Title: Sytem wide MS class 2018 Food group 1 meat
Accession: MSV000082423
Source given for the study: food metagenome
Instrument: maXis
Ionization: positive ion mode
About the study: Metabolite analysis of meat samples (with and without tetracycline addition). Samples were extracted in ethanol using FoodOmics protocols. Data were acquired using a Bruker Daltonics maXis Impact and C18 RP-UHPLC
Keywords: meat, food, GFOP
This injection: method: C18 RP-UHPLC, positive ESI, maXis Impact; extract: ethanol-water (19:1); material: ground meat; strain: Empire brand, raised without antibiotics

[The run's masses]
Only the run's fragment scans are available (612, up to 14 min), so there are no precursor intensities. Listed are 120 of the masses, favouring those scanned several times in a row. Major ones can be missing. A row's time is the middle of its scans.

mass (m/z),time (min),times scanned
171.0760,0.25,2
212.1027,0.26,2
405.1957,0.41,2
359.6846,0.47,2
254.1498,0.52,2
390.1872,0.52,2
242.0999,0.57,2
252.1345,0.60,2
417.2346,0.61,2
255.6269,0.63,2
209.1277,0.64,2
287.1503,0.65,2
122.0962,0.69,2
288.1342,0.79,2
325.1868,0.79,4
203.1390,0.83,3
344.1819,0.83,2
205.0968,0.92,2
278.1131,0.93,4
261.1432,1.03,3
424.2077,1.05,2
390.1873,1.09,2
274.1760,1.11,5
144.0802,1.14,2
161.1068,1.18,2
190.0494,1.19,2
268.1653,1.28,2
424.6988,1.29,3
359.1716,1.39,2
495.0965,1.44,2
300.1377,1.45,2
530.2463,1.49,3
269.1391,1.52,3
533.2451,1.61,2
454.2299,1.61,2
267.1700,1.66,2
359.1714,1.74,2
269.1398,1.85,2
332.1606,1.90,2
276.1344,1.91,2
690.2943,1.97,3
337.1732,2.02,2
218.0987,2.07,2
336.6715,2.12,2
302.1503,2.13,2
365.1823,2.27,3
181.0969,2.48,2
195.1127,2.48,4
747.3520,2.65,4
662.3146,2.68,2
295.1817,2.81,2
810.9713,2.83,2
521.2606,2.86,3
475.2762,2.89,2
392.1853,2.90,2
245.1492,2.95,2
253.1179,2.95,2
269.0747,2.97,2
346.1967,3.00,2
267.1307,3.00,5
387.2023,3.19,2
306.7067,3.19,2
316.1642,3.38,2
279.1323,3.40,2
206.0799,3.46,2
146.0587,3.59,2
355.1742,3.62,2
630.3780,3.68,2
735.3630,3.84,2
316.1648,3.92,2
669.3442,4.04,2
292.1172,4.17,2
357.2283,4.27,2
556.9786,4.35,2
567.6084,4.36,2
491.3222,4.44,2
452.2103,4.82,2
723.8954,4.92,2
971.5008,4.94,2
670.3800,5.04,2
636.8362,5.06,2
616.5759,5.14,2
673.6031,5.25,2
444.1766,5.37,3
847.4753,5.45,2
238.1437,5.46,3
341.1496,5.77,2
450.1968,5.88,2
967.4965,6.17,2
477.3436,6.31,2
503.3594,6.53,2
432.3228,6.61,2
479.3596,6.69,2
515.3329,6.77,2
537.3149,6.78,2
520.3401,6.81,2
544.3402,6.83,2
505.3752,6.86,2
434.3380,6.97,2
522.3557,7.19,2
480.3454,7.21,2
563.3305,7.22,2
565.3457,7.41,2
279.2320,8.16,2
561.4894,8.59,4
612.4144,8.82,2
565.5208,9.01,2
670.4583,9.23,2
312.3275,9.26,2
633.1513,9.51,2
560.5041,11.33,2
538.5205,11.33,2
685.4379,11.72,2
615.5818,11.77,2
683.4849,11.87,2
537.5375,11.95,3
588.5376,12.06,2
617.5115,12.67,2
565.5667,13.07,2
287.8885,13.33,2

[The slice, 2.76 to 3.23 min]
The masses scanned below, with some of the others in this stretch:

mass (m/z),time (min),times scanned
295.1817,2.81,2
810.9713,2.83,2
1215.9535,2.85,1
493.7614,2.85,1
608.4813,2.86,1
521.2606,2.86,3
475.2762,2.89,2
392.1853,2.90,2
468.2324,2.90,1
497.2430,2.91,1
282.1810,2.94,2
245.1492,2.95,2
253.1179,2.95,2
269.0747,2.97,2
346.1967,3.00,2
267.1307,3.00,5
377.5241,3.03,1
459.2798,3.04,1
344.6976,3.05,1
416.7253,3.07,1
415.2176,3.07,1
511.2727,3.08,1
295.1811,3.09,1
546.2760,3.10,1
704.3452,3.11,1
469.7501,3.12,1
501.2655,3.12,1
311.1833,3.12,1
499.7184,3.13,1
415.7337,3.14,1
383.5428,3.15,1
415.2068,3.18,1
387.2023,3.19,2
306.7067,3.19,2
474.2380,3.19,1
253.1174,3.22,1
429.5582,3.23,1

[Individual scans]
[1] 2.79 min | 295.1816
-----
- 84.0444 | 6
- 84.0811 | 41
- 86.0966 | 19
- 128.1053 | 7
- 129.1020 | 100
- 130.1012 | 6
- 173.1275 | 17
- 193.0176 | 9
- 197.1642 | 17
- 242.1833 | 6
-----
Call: Low-mass fragments fit 86.0966 C5H12N+, 84.0811 C5H10N+, 84.0444 C4H6NO+. Possible markers: 86.0966 (leucine or isoleucine immonium), 84.0811 (lysine or pipecolate immonium). Formula candidates: C19H23N2O+ 0.34.

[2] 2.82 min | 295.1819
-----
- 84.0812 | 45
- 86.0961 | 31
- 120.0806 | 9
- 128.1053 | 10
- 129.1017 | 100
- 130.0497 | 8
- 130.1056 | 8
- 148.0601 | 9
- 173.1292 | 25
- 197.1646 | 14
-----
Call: Low-mass fragments fit 120.0806 C8H10N+, 86.0961 C5H12N+, 84.0812 C5H10N+. Possible markers: 86.0961 (leucine or isoleucine immonium), 84.0812 (lysine or pipecolate immonium).

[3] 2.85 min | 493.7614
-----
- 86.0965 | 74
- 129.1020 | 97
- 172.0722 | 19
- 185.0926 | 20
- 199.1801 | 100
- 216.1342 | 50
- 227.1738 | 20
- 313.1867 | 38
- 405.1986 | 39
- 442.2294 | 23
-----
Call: Low-mass fragments fit 86.0965 C5H12N+. Possible markers: 86.0965 (leucine or isoleucine immonium).

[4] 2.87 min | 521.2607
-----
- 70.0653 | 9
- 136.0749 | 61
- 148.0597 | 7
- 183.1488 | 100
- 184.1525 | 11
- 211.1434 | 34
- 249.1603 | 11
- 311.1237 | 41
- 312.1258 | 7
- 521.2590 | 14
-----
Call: Likely formula C25H36N4O8 ([M+H]+, ion C25H37N4O8+). (p = 1.00). Likely class: Polypeptides.
Chance of each structure for C25H36N4O8 [M+H]+:
CCC(C)C(NC(=O)C1CCCN1)C(=O)NC(Cc1ccc(O)cc1)C(=O)NC(CCC(=O)O)C(=O)O (in silico) (15%)
CC(C)CC(NC(=O)C1CCCN1)C(=O)NC(Cc1ccc(O)cc1)C(=O)NC(CCC(=O)O)C(=O)O (in silico) (9%)
not listed (76%)
Annotated peaks:
521.2590: C25H37N4O8+ (precursor)
311.1237: C14H19N2O6+
249.1603: C14H21N2O2+
211.1434: C11H19N2O2+
183.1488: C10H19N2O+
148.0597: C5H10NO4+
136.0749: C8H10NO+
70.0653: C4H8N+

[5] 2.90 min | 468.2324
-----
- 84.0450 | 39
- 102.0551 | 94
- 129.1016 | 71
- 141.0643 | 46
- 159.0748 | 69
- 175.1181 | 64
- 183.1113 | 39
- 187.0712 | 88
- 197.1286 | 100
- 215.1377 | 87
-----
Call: Low-mass fragments fit 102.0551 C4H8NO2+, 84.0450 C4H6NO+. Possible markers: 84.0450 (glutamate or glutamine fragment).

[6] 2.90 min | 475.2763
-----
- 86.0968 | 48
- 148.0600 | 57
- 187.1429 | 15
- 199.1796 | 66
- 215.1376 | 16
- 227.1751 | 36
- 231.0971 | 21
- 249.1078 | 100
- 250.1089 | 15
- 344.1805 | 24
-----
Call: Likely formula C21H38N4O8 ([M+H]+, ion C21H39N4O8+). (p = 0.94).
Chance of each structure for C21H38N4O8 [M+H]+:
CCC(C)C(N)C(=O)NC(CC(C)C)C(=O)NC(C(=O)NC(CCC(=O)O)C(=O)O)C(C)O (14%)
CCC(C)C(N)C(=O)NC(C(=O)NC(C(=O)NC(CCC(=O)O)C(=O)O)C(C)O)C(C)CC (in silico) (8%)
CCC(C)C(NC(=O)C(N)CC(C)C)C(=O)NC(C(=O)NC(CCC(=O)O)C(=O)O)C(C)O (in silico) (3%)
not listed (75%)
Annotated peaks:
344.1805: C15H26N3O6+
249.1078: C9H17N2O6+
231.0971: C9H15N2O5+
227.1751: C12H23N2O2+
215.1376: C10H19N2O3+
199.1796: C11H23N2O+
187.1429: C9H19N2O2+
148.0600: C5H10NO4+
86.0968: C5H12N+

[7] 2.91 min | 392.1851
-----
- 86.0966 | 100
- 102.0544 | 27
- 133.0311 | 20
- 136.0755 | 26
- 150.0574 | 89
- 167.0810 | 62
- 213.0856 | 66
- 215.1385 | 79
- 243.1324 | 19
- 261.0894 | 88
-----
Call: Tentatively Ile-Met-Glu, CCC(C)C(N)C(=O)NC(CCSC)C(=O)NC(CCC(=O)O)C(=O)O or a related isomer (C16H29N3O6S, [M+H]+). (p = 0.51). Likely class: Polypeptides.
Annotated peaks:
261.0894: C10H17N2O4S+
243.1324: C11H19N2O4+
215.1385: C10H19N2O3+
213.0856: C9H13N2O4+
167.0810: C8H11N2O2+
150.0574: C5H12NO2S+
136.0755: C8H10NO+
133.0311: C5H9O2S+
102.0544: C4H8NO2+
86.0966: C5H12N+

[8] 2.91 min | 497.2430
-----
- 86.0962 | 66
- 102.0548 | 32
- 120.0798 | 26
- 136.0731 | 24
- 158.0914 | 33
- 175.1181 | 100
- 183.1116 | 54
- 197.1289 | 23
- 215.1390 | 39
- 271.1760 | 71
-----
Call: Low-mass fragments fit 158.0914 C6H12N3O2+, 120.0798 C8H10N+, 102.0548 C4H8NO2+, 86.0962 C5H12N+. Possible markers: 120.0798 (phenylalanine immonium), 86.0962 (leucine or isoleucine immonium).

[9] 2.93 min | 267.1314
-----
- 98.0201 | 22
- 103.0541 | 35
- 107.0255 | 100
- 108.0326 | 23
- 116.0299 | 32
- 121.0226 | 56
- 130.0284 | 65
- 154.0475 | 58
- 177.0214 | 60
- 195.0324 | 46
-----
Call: Composition C11H20N2NaO4+; not identified further. This ion alone may not settle the call. Much of the strong signal is not assigned to this ion.

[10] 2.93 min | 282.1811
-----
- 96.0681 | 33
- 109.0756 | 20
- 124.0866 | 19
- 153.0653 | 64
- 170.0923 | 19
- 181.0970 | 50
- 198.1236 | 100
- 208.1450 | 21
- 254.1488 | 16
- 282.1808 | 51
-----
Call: Best ion formula, uncertain: C14H24N3O3+. (p = 0.56).
Chance of each structure for C14H23N3O3 [M+H]+:
CCCCC(=O)NC(Cc1cncn1C)C(=O)OCC (in silico) (13%)
not listed (87%)
Annotated peaks:
282.1808: C14H24N3O3+ (precursor)
254.1488: C12H20N3O3+
208.1450: C11H18N3O+
198.1236: C9H16N3O2+
181.0970: C9H13N2O2+
170.0923: C7H12N3O2+
153.0653: C7H9N2O2+
124.0866: C6H10N3+
109.0756: C6H9N2+

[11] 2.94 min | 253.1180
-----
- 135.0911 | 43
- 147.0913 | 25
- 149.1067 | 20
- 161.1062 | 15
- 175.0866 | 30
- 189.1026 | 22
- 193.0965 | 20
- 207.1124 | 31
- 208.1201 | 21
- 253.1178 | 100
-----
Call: [M+H]+ of C12H16N2O4; best candidate, uncertain: 3-ethyl-2,5-pyrazinedipropanoic acid, CCc1nc(CCC(=O)O)cnc1CCC(=O)O. (p = 0.56).
Chance of each structure for C12H16N2O4 [M+H]+:
3-ethyl-2,5-pyrazinedipropanoic acid, CCc1nc(CCC(=O)O)cnc1CCC(=O)O (56%)
Cc1nc(CCC(=O)O)c(C)nc1CCC(=O)O (11%)
not listed (33%)
Annotated peaks:
253.1178: C12H17N2O4+ (precursor)
208.1201: C11H16N2O2+•
207.1124: C11H15N2O2+
193.0965: C10H13N2O2+
189.1026: C11H13N2O+
175.0866: C10H11N2O+
161.1062: C10H13N2+
149.1067: C9H13N2+
147.0913: C9H11N2+
135.0911: C8H11N2+

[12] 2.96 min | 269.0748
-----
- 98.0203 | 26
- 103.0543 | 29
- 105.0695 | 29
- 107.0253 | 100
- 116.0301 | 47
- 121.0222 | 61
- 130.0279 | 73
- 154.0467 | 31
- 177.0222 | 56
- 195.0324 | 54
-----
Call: Low-mass fragments fit 103.0543 C8H7+.

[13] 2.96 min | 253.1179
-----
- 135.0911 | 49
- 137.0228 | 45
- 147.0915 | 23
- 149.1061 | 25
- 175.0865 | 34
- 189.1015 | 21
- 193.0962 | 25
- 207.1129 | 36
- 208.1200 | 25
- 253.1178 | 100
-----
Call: [M+H]+ of C12H16N2O4; best candidate, uncertain: 3-ethyl-2,5-pyrazinedipropanoic acid, CCc1nc(CCC(=O)O)cnc1CCC(=O)O. (p = 0.55).
Chance of each structure for C12H16N2O4 [M+H]+:
3-ethyl-2,5-pyrazinedipropanoic acid, CCc1nc(CCC(=O)O)cnc1CCC(=O)O (55%)
Cc1nc(CCC(=O)O)c(C)nc1CCC(=O)O (11%)
not listed (34%)
Annotated peaks:
253.1178: C12H17N2O4+ (precursor)
208.1200: C11H16N2O2+•
207.1129: C11H15N2O2+
193.0962: C10H13N2O2+
189.1015: C11H13N2O+
175.0865: C10H11N2O+
149.1061: C9H13N2+
147.0915: C9H11N2+
137.0228: C7H5O3+
135.0911: C8H11N2+

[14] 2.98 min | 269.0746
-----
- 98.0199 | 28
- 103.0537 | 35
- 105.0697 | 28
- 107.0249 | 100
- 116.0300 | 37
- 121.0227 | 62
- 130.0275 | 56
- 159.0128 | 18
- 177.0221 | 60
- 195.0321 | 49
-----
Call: Low-mass fragments fit 103.0537 C8H7+.

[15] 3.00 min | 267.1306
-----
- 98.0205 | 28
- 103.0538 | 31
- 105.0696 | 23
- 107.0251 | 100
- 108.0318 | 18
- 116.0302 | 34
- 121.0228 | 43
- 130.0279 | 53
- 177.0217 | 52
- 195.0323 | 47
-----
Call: Best ion formula, uncertain: C11H20N2NaO4+. This ion alone may not settle the call.

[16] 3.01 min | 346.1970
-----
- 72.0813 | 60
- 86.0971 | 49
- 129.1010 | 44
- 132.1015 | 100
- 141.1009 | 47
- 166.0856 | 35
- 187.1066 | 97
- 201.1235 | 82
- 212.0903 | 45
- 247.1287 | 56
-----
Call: Likely formula C15H27N3O6 ([M+H]+, ion C15H28N3O6+). (p = 0.99).
Chance of each structure for C15H27N3O6 [M+H]+:
Val-Asp-Leu, CC(C)CC(NC(=O)C(CC(=O)O)NC(=O)C(N)C(C)C)C(=O)O (11%)
not listed (89%)
Annotated peaks:
247.1287: C10H19N2O5+
212.0903: C10H14NO4+
201.1235: C9H17N2O3+
187.1066: C8H15N2O3+
166.0856: C9H12NO2+
132.1015: C6H14NO2+
86.0971: C5H12N+
72.0813: C4H10N+

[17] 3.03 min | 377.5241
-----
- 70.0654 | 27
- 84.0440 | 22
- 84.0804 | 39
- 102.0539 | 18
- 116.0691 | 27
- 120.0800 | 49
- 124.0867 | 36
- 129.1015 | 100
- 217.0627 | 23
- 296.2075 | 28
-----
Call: Low-mass fragments fit 120.0800 C8H10N+, 102.0539 C4H8NO2+, 84.0804 C5H10N+, 84.0440 C4H6NO+, 70.0654 C4H8N+. Possible markers: 120.0800 (phenylalanine immonium), 84.0804 (lysine or pipecolate immonium), 84.0440 (glutamate or glutamine fragment).

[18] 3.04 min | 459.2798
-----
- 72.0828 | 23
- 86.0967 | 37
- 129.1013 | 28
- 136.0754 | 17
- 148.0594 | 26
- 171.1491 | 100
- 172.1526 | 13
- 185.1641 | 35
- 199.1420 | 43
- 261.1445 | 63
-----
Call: Likely formula C21H38N4O7 ([M+H]+, ion C21H39N4O7+). (p = 0.94). Likely class: Polypeptides.
Chance of each structure for C21H38N4O7 [M+H]+:
CCC(C)C(NC(=O)C(NC(=O)C(N)C(C)C)C(C)C)C(=O)NC(CCC(=O)O)C(=O)O (14%)
CC(C)CC(NC(=O)C(NC(=O)C(N)C(C)C)C(C)C)C(=O)NC(CCC(=O)O)C(=O)O (in silico) (4%)
not listed (82%)
Annotated peaks:
261.1445: C11H21N2O5+
185.1641: C10H21N2O+
171.1491: C9H19N2O+
148.0594: C5H10NO4+
136.0754: C8H10NO+
129.1013: C6H13N2O+
86.0967: C5H12N+

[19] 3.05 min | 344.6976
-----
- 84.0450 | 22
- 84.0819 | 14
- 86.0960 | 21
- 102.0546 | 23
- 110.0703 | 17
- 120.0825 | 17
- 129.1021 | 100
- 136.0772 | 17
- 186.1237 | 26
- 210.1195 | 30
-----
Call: Low-mass fragments fit 110.0703 C5H8N3+, 102.0546 C4H8NO2+, 86.0960 C5H12N+, 84.0450 C4H6NO+. Possible markers: 110.0703 (histidine immonium), 86.0960 (leucine or isoleucine immonium), 84.0450 (glutamate or glutamine fragment).

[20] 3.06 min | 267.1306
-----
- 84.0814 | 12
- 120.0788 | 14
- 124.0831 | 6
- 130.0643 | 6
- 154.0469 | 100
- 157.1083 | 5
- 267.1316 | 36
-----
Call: Low-mass fragments fit 84.0814 C5H10N+.

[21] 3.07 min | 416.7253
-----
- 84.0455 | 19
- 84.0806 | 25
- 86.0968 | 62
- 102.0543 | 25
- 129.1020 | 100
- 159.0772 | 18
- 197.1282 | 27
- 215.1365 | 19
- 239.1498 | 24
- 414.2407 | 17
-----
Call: Low-mass fragments fit 102.0543 C4H8NO2+, 86.0968 C5H12N+, 84.0806 C5H10N+. Possible markers: 86.0968 (leucine or isoleucine immonium), 84.0806 (lysine or pipecolate immonium).

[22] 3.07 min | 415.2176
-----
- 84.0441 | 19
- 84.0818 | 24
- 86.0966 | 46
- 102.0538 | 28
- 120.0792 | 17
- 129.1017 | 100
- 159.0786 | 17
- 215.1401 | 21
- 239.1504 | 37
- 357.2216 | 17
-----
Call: Low-mass fragments fit 86.0966 C5H12N+, 84.0441 C4H6NO+. Possible markers: 86.0966 (leucine or isoleucine immonium), 84.0441 (glutamate or glutamine fragment).

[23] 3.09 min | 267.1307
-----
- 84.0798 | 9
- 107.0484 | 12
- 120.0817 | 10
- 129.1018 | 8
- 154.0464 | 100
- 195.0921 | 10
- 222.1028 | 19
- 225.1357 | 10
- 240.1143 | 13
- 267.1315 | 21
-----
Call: Low-mass fragments fit 84.0798 C5H10N+.

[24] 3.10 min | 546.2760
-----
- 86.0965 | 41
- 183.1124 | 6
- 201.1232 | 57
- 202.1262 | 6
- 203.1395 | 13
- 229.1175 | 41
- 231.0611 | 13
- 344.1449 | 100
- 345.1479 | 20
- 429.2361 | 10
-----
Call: Likely formula C23H39N5O10 ([M+H]+, ion C23H40N5O10+). (p = 0.99). Likely class: Polypeptides.
Annotated peaks:
344.1449: C14H22N3O7+
231.0611: C8H11N2O6+
229.1175: C10H17N2O4+
203.1395: C9H19N2O3+
201.1232: C9H17N2O3+
183.1124: C9H15N2O2+
86.0965: C5H12N+

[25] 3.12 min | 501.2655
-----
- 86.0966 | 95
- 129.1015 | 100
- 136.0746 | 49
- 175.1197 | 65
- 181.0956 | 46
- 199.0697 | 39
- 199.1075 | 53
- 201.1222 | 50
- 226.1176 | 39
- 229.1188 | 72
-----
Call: Low-mass fragments fit 86.0966 C5H12N+. Possible markers: 86.0966 (leucine or isoleucine immonium).

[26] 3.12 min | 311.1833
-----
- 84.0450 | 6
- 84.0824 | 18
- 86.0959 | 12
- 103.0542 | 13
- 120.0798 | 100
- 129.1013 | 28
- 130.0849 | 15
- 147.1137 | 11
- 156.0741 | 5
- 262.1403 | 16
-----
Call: Low-mass fragments fit 120.0798 C8H10N+, 103.0542 C8H7+, 86.0959 C5H12N+, 84.0450 C4H6NO+. Possible markers: 120.0798 (phenylalanine immonium).

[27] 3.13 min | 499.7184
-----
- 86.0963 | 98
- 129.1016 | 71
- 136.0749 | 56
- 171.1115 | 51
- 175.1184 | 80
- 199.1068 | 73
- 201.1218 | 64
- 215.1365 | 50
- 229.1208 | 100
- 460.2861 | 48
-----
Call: Low-mass fragments fit 86.0963 C5H12N+. Possible markers: 86.0963 (leucine or isoleucine immonium).

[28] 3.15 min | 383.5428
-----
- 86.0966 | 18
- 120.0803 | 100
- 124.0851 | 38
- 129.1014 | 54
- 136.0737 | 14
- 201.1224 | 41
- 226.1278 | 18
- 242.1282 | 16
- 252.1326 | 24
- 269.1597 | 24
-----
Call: Low-mass fragments fit 120.0803 C8H10N+, 86.0966 C5H12N+. Possible markers: 120.0803 (phenylalanine immonium), 86.0966 (leucine or isoleucine immonium).

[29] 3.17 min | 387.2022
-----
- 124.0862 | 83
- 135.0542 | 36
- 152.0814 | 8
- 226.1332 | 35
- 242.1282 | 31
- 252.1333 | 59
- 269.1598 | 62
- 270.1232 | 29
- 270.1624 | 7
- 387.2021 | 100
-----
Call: Formula candidates: C20H27N4O4+ 0.53. The first would be C20H26N4O4 as [M+H]+. Under C20H27N4O4+: assigned ions: 270.1232 C15H16N3O2+, 269.1598 C12H21N4O3+, 252.1333 C12H18N3O3+, 242.1282 C14H16N3O+, 226.1332 C14H16N3+, 152.0814 C7H10N3O+, 135.0542 C7H7N2O+, 124.0862 C6H10N3+.

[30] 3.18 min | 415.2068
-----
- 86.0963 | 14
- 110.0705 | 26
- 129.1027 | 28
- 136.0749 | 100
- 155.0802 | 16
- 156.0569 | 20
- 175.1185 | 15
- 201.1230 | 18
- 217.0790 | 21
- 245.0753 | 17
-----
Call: Low-mass fragments fit 129.1027 C6H13N2O+, 110.0705 C5H8N3+, 86.0963 C5H12N+. Possible markers: 110.0705 (histidine immonium).

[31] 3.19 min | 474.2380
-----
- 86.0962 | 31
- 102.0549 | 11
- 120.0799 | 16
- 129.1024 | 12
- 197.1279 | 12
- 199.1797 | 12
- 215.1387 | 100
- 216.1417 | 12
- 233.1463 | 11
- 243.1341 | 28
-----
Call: Low-mass fragments fit 129.1024 C6H13N2O+, 120.0799 C8H10N+, 102.0549 C4H8NO2+, 86.0962 C5H12N+. Possible markers: 120.0799 (phenylalanine immonium), 86.0962 (leucine or isoleucine immonium).

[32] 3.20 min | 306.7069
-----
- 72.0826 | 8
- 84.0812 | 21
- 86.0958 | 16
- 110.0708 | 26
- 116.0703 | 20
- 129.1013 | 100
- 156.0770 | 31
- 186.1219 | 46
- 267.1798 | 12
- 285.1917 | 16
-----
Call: Low-mass fragments fit 86.0958 C5H12N+, 84.0812 C5H10N+. Possible markers: 86.0958 (leucine or isoleucine immonium), 84.0812 (lysine or pipecolate immonium).

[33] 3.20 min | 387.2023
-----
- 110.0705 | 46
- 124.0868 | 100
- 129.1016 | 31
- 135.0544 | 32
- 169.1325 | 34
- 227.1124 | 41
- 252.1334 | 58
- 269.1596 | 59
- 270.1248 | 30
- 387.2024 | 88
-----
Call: Best ion formula, uncertain: C20H27N4O4+. (p = 0.52).
Annotated peaks:
387.2024: C20H27N4O4+ (precursor)
269.1596: C12H21N4O3+
252.1334: C12H18N3O3+
227.1124: C9H15N4O3+
169.1325: C9H17N2O+
135.0544: C7H7N2O+
129.1016: C6H13N2O+
124.0868: C6H10N3+
110.0705: C5H8N3+

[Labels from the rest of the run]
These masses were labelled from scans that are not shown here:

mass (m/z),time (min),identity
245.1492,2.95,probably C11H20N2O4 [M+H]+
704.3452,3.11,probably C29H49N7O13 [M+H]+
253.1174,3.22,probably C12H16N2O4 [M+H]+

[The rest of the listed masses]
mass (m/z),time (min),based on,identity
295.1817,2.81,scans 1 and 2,no label
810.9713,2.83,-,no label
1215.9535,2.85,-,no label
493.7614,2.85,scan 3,no label
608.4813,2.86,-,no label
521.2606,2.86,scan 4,probably C25H36N4O8 [M+H]+
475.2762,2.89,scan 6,probably C21H38N4O8 [M+H]+
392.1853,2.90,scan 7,"tentatively Ile-Met-Glu or an isomer, C16H29N3O6S [M+H]+"
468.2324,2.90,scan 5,no label
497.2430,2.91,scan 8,no label
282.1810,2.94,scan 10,tentatively C14H24N3O3+
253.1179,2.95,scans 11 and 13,"tentatively 3-ethyl-2,5-pyrazinedipropanoic acid, C12H16N2O4 [M+H]+"
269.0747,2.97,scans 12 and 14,no label
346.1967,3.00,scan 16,probably C15H27N3O6 [M+H]+
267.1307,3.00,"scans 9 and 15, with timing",probably [M+Na]+ of the molecule that gives 245.1492 (C11H20N2O4)
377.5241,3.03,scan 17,no label
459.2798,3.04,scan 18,probably C21H38N4O7 [M+H]+
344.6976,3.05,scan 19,no label
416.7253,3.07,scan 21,no label
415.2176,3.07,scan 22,no label
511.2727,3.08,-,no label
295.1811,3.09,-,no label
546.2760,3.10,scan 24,probably C23H39N5O10 [M+H]+
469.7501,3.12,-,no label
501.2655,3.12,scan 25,no label
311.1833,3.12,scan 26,no label
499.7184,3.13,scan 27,no label
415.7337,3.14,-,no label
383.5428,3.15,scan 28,no label
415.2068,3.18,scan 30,no label
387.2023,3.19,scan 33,tentatively C20H27N4O4+
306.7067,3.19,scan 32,no label
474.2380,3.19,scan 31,no label
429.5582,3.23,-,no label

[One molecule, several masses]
- At 2.95 min, 2 masses probably come from one molecule, C11H20N2O4: 245.1492 [M+H]+ and 267.1307 [M+Na]+.